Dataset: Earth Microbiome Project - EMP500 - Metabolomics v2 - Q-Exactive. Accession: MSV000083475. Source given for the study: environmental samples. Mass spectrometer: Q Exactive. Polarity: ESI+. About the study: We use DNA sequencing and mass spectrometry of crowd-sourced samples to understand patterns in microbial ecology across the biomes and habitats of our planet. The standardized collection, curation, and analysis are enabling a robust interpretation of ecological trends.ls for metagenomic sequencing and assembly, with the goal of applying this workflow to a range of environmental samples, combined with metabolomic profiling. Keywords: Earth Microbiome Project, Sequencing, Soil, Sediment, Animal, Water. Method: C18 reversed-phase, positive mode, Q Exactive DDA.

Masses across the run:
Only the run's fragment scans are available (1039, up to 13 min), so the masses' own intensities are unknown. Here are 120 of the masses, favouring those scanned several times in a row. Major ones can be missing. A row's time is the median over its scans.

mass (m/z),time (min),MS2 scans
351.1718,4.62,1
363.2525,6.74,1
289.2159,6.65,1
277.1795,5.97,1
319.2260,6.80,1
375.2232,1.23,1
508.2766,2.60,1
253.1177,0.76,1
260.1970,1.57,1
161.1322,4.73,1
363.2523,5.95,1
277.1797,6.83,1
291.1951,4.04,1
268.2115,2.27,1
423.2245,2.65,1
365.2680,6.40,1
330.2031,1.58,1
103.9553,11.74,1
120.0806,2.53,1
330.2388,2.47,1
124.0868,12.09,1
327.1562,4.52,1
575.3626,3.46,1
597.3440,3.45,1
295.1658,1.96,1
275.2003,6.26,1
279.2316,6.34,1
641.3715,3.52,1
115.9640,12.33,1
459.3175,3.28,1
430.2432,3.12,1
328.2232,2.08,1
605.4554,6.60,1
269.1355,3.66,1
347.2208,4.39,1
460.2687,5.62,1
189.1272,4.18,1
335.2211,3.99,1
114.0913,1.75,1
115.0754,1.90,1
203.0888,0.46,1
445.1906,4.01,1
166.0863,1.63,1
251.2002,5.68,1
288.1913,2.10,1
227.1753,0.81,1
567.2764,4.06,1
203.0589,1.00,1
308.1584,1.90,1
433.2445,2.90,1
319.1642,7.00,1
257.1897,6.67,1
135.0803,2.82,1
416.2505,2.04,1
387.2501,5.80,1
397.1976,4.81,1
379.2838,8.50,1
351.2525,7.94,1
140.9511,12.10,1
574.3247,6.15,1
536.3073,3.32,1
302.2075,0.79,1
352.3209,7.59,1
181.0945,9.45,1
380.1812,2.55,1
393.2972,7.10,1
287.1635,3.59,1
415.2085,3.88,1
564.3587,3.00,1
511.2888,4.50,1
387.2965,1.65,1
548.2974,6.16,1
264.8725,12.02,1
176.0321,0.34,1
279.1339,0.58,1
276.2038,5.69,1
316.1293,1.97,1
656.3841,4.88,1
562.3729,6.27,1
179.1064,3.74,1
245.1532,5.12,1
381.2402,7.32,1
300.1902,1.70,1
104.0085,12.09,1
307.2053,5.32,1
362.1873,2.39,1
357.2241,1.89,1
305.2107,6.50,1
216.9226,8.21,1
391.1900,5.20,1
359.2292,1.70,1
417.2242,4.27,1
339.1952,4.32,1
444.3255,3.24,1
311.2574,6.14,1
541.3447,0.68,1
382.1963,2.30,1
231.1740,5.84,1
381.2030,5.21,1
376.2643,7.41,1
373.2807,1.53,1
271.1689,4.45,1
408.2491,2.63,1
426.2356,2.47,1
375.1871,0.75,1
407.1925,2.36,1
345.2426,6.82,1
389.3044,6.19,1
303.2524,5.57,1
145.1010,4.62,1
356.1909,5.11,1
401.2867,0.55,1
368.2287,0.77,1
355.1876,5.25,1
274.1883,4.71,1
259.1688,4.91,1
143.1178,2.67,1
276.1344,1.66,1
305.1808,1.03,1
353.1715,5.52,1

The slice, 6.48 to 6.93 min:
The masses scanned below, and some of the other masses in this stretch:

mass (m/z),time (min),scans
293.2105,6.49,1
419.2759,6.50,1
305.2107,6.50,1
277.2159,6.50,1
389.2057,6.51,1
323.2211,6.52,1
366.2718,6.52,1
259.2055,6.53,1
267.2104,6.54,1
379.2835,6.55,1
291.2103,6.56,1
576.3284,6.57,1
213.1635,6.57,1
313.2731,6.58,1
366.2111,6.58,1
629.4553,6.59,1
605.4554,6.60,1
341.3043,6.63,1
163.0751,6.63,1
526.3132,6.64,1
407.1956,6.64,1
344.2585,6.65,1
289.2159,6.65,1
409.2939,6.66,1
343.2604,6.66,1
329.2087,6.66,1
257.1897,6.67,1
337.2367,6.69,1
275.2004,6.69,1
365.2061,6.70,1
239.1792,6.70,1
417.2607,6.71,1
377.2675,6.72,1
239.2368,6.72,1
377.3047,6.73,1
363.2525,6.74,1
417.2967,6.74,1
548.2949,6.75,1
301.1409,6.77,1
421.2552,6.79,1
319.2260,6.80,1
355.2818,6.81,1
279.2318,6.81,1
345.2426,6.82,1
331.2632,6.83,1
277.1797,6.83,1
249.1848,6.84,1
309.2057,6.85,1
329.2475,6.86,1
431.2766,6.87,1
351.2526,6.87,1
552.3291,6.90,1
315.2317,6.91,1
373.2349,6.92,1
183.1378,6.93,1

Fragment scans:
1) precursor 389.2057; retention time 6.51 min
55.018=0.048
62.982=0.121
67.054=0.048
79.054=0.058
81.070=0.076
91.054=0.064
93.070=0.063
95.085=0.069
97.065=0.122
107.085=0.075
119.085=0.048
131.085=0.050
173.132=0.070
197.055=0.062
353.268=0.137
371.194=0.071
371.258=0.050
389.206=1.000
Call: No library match. Formula: undetermined. Losses from the precursor: H2O to 371.194. Low-mass fragments fit 173.132 C13H17+, 131.085 C10H11+, 119.085 C9H11+, 107.085 C8H11+, 97.065 C6H9O+, 95.085 C7H11+, 93.070 C7H9+, 91.054 C7H7+, 81.070 C6H9+, 79.054 C6H7+, 67.054 C5H7+, 55.018 C3H3O+.

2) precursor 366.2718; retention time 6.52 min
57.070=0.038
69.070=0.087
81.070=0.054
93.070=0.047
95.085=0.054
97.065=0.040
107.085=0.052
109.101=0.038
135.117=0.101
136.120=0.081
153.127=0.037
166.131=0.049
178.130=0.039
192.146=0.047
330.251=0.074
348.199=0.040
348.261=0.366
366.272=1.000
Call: Composition C22H37O4+; not identified further. What was isolated is the M+1 isotope of that ion.

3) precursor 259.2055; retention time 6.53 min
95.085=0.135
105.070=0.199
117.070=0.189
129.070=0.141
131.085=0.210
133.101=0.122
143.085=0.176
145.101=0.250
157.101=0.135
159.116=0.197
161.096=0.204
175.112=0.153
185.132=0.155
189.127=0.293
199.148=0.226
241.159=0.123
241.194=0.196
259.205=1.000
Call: Composition C18H27O+; not identified further.
Fragment ions: 95.085: C7H11+; 105.070: C8H9+; 117.070: C9H9+; 129.070: C10H9+; 131.085: C10H11+; 133.101: C10H13+; 143.085: C11H11+; 145.101: C11H13+; 157.101: C12H13+; 159.116: C12H15+; 161.096: C11H13O+ (loss of C7H14); 175.112: C12H15O+ (loss of C6H12); 185.132: C14H17+ (loss of C4H10O); 189.127: C13H17O+ (loss of C5H10); 199.148: C15H19+ (loss of C3H8O); 241.194: C18H25+ (loss of H2O); 259.205: precursor

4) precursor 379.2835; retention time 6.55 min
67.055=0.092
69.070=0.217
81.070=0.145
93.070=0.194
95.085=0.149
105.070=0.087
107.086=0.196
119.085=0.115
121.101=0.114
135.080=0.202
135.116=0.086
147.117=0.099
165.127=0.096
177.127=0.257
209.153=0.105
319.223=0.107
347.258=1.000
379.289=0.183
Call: C23H39O4+; most likely C23H38O4 as [M+H]+. No structure assigned.
Fragment ions: 67.055: C5H7+; 69.070: C5H9+; 81.070: C6H9+; 93.070: C7H9+; 95.085: C7H11+; 105.070: C8H9+; 107.086: C8H11+; 119.085: C9H11+; 121.101: C9H13+; 135.080: C9H11O+; 135.116: C10H15+; 147.117: C11H15+; 165.127: C11H17O+; 177.127: C12H17O+; 209.153: C13H21O2+; 347.258: C22H35O3+ (loss of CH4O)

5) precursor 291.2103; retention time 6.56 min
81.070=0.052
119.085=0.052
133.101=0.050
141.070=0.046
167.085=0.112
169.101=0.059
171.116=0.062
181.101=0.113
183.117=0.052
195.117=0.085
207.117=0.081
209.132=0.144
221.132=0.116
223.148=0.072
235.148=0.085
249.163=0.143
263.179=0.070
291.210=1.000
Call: Tentative composition C22H27+.
Fragment ions: 81.070: C6H9+; 119.085: C9H11+; 133.101: C10H13+; 141.070: C11H9+; 167.085: C13H11+; 169.101: C13H13+; 171.116: C13H15+; 181.101: C14H13+; 183.117: C14H15+; 195.117: C15H15+ (loss of C7H12); 207.117: C16H15+ (loss of C6H12); 209.132: C16H17+ (loss of C6H10); 221.132: C17H17+ (loss of C5H10); 223.148: C17H19+ (loss of C5H8); 235.148: C18H19+ (loss of C4H8); 249.163: C19H21+ (loss of C3H6); 263.179: C20H23+ (loss of C2H4); 291.210: precursor

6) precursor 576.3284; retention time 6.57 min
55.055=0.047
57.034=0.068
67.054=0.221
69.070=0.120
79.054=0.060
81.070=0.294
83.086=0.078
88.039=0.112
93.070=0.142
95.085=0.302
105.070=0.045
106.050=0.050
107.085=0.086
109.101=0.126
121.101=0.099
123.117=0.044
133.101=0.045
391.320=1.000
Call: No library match. Candidate ion formulas, none certain: C28H51NO9P+, score 0.47; C30H46N3O8+, score 0.09. Low-mass fragments fit 121.101 C9H13+, 109.101 C8H13+, 107.085 C8H11+, 106.050 C3H8NO3+, 95.085 C7H11+, 93.070 C7H9+, 88.039 C3H6NO2+, 83.086 C6H11+, 81.070 C6H9+, 79.054 C6H7+, 69.070 C5H9+, 67.054 C5H7+, 57.034 C3H5O+.

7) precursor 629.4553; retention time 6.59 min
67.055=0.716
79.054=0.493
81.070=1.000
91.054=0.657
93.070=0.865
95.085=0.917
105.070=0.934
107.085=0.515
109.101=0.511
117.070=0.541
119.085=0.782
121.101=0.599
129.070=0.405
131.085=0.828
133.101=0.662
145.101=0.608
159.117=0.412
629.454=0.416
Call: Tentative composition C42H61O4+. Another ion of the same compound would help confirm this.
Fragment ions: 67.055: C5H7+; 79.054: C6H7+; 81.070: C6H9+; 91.054: C7H7+; 93.070: C7H9+; 95.085: C7H11+; 105.070: C8H9+; 107.085: C8H11+; 109.101: C8H13+; 117.070: C9H9+; 119.085: C9H11+; 121.101: C9H13+; 129.070: C10H9+; 131.085: C10H11+; 133.101: C10H13+; 145.101: C11H13+; 159.117: C12H15+; 629.454: precursor

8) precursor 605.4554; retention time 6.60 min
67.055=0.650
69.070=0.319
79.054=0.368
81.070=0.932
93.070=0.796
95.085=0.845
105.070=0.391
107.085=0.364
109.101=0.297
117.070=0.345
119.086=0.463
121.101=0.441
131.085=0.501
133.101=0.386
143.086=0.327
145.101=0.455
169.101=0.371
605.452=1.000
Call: Tentative composition C40H61O4+.
Fragment ions: 67.055: C5H7+; 69.070: C5H9+; 79.054: C6H7+; 81.070: C6H9+; 93.070: C7H9+; 95.085: C7H11+; 105.070: C8H9+; 107.085: C8H11+; 109.101: C8H13+; 117.070: C9H9+; 119.086: C9H11+; 121.101: C9H13+; 131.085: C10H11+; 133.101: C10H13+; 143.086: C11H11+; 145.101: C11H13+; 169.101: C13H13+; 605.452: precursor

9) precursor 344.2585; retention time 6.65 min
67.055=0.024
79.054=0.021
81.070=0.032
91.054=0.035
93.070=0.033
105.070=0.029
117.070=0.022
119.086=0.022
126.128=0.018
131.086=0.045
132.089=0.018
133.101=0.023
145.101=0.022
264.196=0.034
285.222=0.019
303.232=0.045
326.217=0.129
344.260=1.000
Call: Composition C22H34NO2+; not identified further.
Fragment ions: 67.055: C5H7+; 79.054: C6H7+; 81.070: C6H9+; 91.054: C7H7+; 93.070: C7H9+; 105.070: C8H9+; 117.070: C9H9+; 119.086: C9H11+; 126.128: C8H16N+; 131.086: C10H11+; 133.101: C10H13+; 145.101: C11H13+; 264.196: C16H26NO2+ (loss of C6H8); 285.222: C20H29O+ (loss of C2H5NO); 303.232: C20H31O2+ (loss of C2H3N); 344.260: precursor

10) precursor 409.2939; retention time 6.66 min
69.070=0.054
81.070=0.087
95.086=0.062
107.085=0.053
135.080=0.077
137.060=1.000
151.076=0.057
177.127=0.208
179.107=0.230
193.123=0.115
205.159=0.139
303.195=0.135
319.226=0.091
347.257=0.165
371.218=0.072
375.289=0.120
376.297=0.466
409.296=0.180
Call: C24H41O5+; most likely C24H40O5 as [M+H]+. No structure assigned.
Fragment ions: 69.070: C5H9+; 81.070: C6H9+; 95.086: C7H11+; 107.085: C8H11+; 135.080: C9H11O+; 137.060: C8H9O2+; 151.076: C9H11O2+; 177.127: C12H17O+; 179.107: C11H15O2+; 193.123: C12H17O2+; 205.159: C14H21O+; 319.226: C20H31O3+ (loss of C4H10O2); 347.257: C22H35O3+ (loss of C2H6O2); 409.296: precursor

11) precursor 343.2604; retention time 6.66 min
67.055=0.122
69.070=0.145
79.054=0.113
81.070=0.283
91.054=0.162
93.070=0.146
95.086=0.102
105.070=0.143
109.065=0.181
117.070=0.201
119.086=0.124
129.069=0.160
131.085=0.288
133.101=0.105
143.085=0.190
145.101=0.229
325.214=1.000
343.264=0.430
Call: Tentative composition C23H35O2+.
Fragment ions: 67.055: C5H7+; 69.070: C5H9+; 79.054: C6H7+; 81.070: C6H9+; 91.054: C7H7+; 93.070: C7H9+; 95.086: C7H11+; 105.070: C8H9+; 109.065: C7H9O+; 117.070: C9H9+; 119.086: C9H11+; 129.069: C10H9+; 131.085: C10H11+; 133.101: C10H13+; 143.085: C11H11+; 145.101: C11H13+; 343.264: precursor

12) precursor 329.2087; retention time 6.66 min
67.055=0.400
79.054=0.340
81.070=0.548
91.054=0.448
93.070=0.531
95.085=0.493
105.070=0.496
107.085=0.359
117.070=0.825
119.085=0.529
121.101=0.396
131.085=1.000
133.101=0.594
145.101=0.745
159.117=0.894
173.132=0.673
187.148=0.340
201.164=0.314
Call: C19H30NaO3+; most likely C19H30O3 as [M+Na]+. No structure assigned.
Fragment ions: 67.055: C5H7+; 79.054: C6H7+; 81.070: C6H9+; 91.054: C7H7+; 93.070: C7H9+; 95.085: C7H11+; 105.070: C8H9+; 107.085: C8H11+; 117.070: C9H9+; 119.085: C9H11+; 121.101: C9H13+; 131.085: C10H11+; 133.101: C10H13+; 145.101: C11H13+; 159.117: C12H15+; 173.132: C13H17+; 187.148: C14H19+; 201.164: C15H21+
Chance of each structure for C19H30O3 [M+Na]+: 0.34 CC12CC(O)C3C(CCC4CC(O)CCC43C)C1CCC2=O; 0.06 CC12CCC3C(CC(O)C4CC(O)CCC43C)C1CCC2=O; 0.60 other

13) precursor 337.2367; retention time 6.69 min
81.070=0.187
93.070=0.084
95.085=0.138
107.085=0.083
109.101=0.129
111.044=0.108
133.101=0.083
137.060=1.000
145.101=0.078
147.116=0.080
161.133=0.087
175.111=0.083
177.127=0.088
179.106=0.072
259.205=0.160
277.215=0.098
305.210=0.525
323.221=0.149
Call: C20H33O4+; most likely C20H32O4 as [M+H]+. No structure assigned.
Fragment ions: 81.070: C6H9+; 93.070: C7H9+; 95.085: C7H11+; 107.085: C8H11+; 109.101: C8H13+; 111.044: C6H7O2+; 133.101: C10H13+; 137.060: C8H9O2+; 145.101: C11H13+; 147.116: C11H15+; 161.133: C12H17+; 177.127: C12H17O+; 179.106: C11H15O2+; 259.205: C18H27O+ (loss of C2H6O3); 277.215: C18H29O2+ (loss of C2H4O2); 305.210: C19H29O3+ (loss of CH4O); 323.221: C19H31O4+ (loss of CH2)

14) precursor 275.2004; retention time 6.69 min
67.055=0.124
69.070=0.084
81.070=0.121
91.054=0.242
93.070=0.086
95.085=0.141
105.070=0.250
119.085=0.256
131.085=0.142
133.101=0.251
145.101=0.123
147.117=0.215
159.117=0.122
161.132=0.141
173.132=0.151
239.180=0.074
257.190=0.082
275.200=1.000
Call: Composition C18H27O2+; not identified further. Likely class: Fatty Acyls.
Fragment ions: 67.055: C5H7+; 69.070: C5H9+; 81.070: C6H9+; 91.054: C7H7+; 93.070: C7H9+; 95.085: C7H11+; 105.070: C8H9+; 119.085: C9H11+; 131.085: C10H11+; 133.101: C10H13+; 145.101: C11H13+; 147.117: C11H15+; 159.117: C12H15+; 161.132: C12H17+; 173.132: C13H17+; 239.180: C18H23+ (loss of 2 H2O); 257.190: C18H25O+ (loss of H2O); 275.200: precursor

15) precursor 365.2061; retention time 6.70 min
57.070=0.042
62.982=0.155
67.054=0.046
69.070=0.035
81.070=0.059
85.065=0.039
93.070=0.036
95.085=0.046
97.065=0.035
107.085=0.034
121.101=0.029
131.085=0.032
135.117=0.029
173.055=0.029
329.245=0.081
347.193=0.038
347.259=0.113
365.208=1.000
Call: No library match. Formula: undetermined. Low-mass fragments fit 135.117 C10H15+, 131.085 C10H11+, 121.101 C9H13+, 107.085 C8H11+, 97.065 C6H9O+, 95.085 C7H11+, 93.070 C7H9+, 85.065 C5H9O+, 81.070 C6H9+, 69.070 C5H9+, 67.054 C5H7+, 57.070 C4H9+.

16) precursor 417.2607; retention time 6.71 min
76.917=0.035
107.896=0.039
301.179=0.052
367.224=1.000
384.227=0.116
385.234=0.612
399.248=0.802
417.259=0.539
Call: C23H38NaO5+; most likely C23H38O5 as [M+Na]+. No structure assigned. Likely class: Fatty Acyls.
Fragment ions: 385.234: C22H34NaO4+ (loss of CH4O); 417.259: precursor
Chance of each structure for C23H38O5 [M+Na]+: 0.50 Gemeprost, CCCCC(C)(C)C(O)C=CC1C(O)CC(=O)C1CCCCC=CC(=O)OC; 0.08 CCCCCC(O)C=CC1C(CC=CCCCC(=O)OC)C(=O)C(C)(C)C1O; 0.06 CCCCC(C)(C)C(O)C=CC1C(O)CC(=O)C1CC=CCCCC(=O)OC; 0.36 other

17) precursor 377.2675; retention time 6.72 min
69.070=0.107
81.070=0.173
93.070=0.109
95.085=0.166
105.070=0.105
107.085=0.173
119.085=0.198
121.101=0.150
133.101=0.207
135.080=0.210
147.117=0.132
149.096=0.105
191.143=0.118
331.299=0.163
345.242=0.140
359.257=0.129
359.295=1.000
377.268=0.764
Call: Tentative composition C23H37O4+.
Fragment ions: 69.070: C5H9+; 81.070: C6H9+; 93.070: C7H9+; 95.085: C7H11+; 105.070: C8H9+; 107.085: C8H11+; 119.085: C9H11+; 121.101: C9H13+; 133.101: C10H13+; 135.080: C9H11O+; 147.117: C11H15+; 149.096: C10H13O+; 191.143: C13H19O+; 345.242: C22H33O3+ (loss of CH4O); 359.257: C23H35O3+ (loss of H2O); 377.268: precursor

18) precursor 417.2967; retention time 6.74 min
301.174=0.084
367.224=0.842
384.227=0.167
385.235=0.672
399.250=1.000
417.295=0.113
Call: Tentative composition C24H42NaO4+. Another ion of the same compound would help confirm this. Some main peaks are unassigned, so the spectrum may be mixed.

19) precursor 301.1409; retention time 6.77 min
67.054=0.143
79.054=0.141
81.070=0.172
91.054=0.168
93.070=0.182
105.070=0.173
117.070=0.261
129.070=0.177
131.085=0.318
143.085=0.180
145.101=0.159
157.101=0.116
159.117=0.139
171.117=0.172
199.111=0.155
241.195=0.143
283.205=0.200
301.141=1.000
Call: C16H22NaO4+; most likely C16H22O4 as [M+Na]+. No structure assigned.
Fragment ions: 67.054: C5H7+; 79.054: C6H7+; 81.070: C6H9+; 91.054: C7H7+; 93.070: C7H9+; 105.070: C8H9+; 117.070: C9H9+; 129.070: C10H9+; 131.085: C10H11+; 143.085: C11H11+; 145.101: C11H13+; 157.101: C12H13+; 159.117: C12H15+; 171.117: C13H15+; 199.111: C14H15O+; 301.141: precursor

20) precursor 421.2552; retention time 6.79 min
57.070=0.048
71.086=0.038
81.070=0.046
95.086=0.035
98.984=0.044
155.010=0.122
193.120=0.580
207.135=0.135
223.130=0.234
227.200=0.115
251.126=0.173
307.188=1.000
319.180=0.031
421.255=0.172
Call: Tentative composition C22H38NaO6+. Another ion of the same compound would help confirm this.
Fragment ions: 57.070: C4H9+; 81.070: C6H9+; 193.120: C10H18NaO2+; 207.135: C11H20NaO2+; 223.130: C11H20NaO3+; 227.200: C14H27O2+; 307.188: C16H28NaO4+; 421.255: precursor

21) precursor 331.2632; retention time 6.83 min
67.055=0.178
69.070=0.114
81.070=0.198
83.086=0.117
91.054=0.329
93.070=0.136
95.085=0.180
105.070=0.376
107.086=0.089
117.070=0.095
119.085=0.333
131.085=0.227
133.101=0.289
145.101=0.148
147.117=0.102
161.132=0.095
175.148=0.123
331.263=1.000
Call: C22H35O2+; most likely C22H34O2 as [M+H]+. No structure assigned. Likely class: Fatty Acyls.
Fragment ions: 67.055: C5H7+; 69.070: C5H9+; 81.070: C6H9+; 83.086: C6H11+; 91.054: C7H7+; 93.070: C7H9+; 95.085: C7H11+; 105.070: C8H9+; 107.086: C8H11+; 117.070: C9H9+; 119.085: C9H11+; 131.085: C10H11+; 133.101: C10H13+; 145.101: C11H13+; 147.117: C11H15+; 161.132: C12H17+; 175.148: C13H19+; 331.263: precursor

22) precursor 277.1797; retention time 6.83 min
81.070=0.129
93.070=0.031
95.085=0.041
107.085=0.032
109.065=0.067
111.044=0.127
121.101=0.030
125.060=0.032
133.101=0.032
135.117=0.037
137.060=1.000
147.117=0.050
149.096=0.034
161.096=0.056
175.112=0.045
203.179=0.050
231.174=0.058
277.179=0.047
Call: Composition C17H25O3+; not identified further.
Fragment ions: 81.070: C6H9+; 95.085: C7H11+; 109.065: C7H9O+; 111.044: C6H7O2+; 137.060: C8H9O2+; 147.117: C11H15+; 161.096: C11H13O+; 175.112: C12H15O+; 203.179: C15H23+ (loss of C2H2O3); 231.174: C16H23O+ (loss of CH2O2); 277.179: precursor

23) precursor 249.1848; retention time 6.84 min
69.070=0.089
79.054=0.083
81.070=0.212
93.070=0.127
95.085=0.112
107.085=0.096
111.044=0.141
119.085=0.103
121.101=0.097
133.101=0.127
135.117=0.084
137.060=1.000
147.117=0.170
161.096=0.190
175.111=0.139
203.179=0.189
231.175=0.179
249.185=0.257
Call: Composition C16H25O2+; not identified further.
Fragment ions: 69.070: C5H9+; 79.054: C6H7+; 81.070: C6H9+; 93.070: C7H9+; 95.085: C7H11+; 107.085: C8H11+; 111.044: C6H7O2+; 119.085: C9H11+; 121.101: C9H13+; 133.101: C10H13+; 135.117: C10H15+; 137.060: C8H9O2+; 147.117: C11H15+; 161.096: C11H13O+ (loss of C5H12O); 175.111: C12H15O+ (loss of C4H10O); 203.179: C15H23+ (loss of CH2O2); 231.175: C16H23O+ (loss of H2O); 249.185: precursor

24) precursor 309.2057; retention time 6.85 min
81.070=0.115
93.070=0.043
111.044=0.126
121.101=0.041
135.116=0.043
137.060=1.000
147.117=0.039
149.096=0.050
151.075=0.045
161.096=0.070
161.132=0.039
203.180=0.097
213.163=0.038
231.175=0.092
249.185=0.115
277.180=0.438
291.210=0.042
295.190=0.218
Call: C18H29O4+; most likely C18H28O4 as [M+H]+. No structure assigned.
Fragment ions: 81.070: C6H9+; 93.070: C7H9+; 111.044: C6H7O2+; 121.101: C9H13+; 135.116: C10H15+; 137.060: C8H9O2+; 149.096: C10H13O+; 151.075: C9H11O2+; 161.096: C11H13O+; 203.180: C15H23+; 231.175: C16H23O+ (loss of C2H6O3); 249.185: C16H25O2+ (loss of C2H4O2); 277.180: C17H25O3+ (loss of CH4O); 295.190: C17H27O4+ (loss of CH2)

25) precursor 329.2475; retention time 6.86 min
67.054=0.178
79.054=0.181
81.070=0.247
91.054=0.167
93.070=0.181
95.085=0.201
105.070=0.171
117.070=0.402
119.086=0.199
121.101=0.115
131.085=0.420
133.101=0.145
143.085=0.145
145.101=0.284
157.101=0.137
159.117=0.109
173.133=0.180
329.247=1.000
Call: Probably FA 22:5;O, C22H34O3, as [M+H-H2O]+.
Fragment ions: 67.054: C5H7+; 79.054: C6H7+; 81.070: C6H9+; 91.054: C7H7+; 93.070: C7H9+; 95.085: C7H11+; 105.070: C8H9+; 117.070: C9H9+; 119.086: C9H11+; 121.101: C9H13+; 131.085: C10H11+; 133.101: C10H13+; 143.085: C11H11+; 145.101: C11H13+; 157.101: C12H13+; 159.117: C12H15+; 173.133: C13H17+; 329.247: precursor

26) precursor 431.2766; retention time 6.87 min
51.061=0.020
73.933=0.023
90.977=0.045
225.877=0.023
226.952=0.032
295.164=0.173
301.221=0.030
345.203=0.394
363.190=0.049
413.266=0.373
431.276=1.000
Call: Tentative composition C24H40NaO5+. Another ion of the same compound would help confirm this.
Fragment ions: 345.203: C19H30NaO4+ (loss of C5H10O); 413.266: C24H38NaO4+ (loss of H2O); 431.276: precursor

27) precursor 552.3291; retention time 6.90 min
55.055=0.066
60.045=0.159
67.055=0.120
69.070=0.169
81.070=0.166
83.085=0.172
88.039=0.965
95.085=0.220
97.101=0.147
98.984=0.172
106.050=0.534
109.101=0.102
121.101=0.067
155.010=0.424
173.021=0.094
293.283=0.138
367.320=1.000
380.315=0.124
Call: Tentatively the lipid LPS 20:1 (C26H50NO9P, [M+H]+).
Fragment ions: 55.055: C4H7+; 60.045: C2H6NO+; 67.055: C5H7+; 69.070: C5H9+; 81.070: C6H9+; 83.085: C6H11+; 88.039: C3H6NO2+; 95.085: C7H11+; 97.101: C7H13+; 98.984: H4O4P+; 106.050: C3H8NO3+; 109.101: C8H13+; 121.101: C9H13+; 155.010: C3H8O5P+; 173.021: C3H10O6P+; 293.283: C20H37O+; 367.320: C23H43O3+; 380.315: C23H42NO3+

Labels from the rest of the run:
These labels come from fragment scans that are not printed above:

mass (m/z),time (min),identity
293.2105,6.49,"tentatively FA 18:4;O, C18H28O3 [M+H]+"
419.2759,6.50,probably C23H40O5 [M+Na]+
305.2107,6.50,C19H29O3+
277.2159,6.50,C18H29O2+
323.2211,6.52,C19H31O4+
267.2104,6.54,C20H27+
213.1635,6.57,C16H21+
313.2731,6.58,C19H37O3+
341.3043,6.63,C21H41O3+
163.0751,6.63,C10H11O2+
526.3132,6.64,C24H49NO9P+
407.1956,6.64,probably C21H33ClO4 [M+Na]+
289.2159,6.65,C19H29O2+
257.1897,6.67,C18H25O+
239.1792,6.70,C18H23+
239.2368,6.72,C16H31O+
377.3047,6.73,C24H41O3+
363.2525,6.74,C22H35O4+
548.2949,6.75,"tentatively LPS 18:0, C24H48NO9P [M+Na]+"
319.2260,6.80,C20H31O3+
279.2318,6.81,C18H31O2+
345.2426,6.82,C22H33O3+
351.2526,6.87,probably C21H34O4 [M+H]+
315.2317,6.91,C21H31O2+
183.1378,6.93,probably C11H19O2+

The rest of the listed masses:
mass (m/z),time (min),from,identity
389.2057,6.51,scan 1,unknown
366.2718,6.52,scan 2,perhaps an isotope peak of C22H37O4+
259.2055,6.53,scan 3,C18H27O+
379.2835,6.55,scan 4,probably C23H38O4 [M+H]+
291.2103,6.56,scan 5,tentatively C22H27+
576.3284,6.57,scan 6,unknown
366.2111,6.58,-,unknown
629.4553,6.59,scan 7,tentatively C42H61O4+
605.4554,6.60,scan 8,tentatively C40H61O4+
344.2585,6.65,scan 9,C22H34NO2+
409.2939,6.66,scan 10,probably C24H40O5 [M+H]+
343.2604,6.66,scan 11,tentatively C23H35O2+
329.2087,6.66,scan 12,probably C19H30O3 [M+Na]+
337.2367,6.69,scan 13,probably C20H32O4 [M+H]+
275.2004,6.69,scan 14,C18H27O2+
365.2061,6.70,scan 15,unknown
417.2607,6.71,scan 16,probably C23H38O5 [M+Na]+
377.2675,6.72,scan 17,tentatively C23H37O4+
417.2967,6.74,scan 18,tentatively C24H42NaO4+ (the spectrum may be mixed)
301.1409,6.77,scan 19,probably C16H22O4 [M+Na]+
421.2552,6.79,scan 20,tentatively C22H38NaO6+
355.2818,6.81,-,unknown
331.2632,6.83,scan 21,probably C22H34O2 [M+H]+
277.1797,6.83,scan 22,C17H25O3+
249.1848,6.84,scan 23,C16H25O2+
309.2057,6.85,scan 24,probably C18H28O4 [M+H]+
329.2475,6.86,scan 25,"likely FA 22:5;O, C22H34O3 [M+H-H2O]+"
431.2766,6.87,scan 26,tentatively C24H40NaO5+
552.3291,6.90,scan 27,"tentatively LPS 20:1, C26H50NO9P [M+H]+"
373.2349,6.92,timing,probably [M+Na]+ of the molecule that gives 351.2526 (C21H34O4)

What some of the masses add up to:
- At 6.87 min, 2 masses probably come from one molecule, C21H34O4: 351.2526 [M+H]+ and 373.2349 [M+Na]+.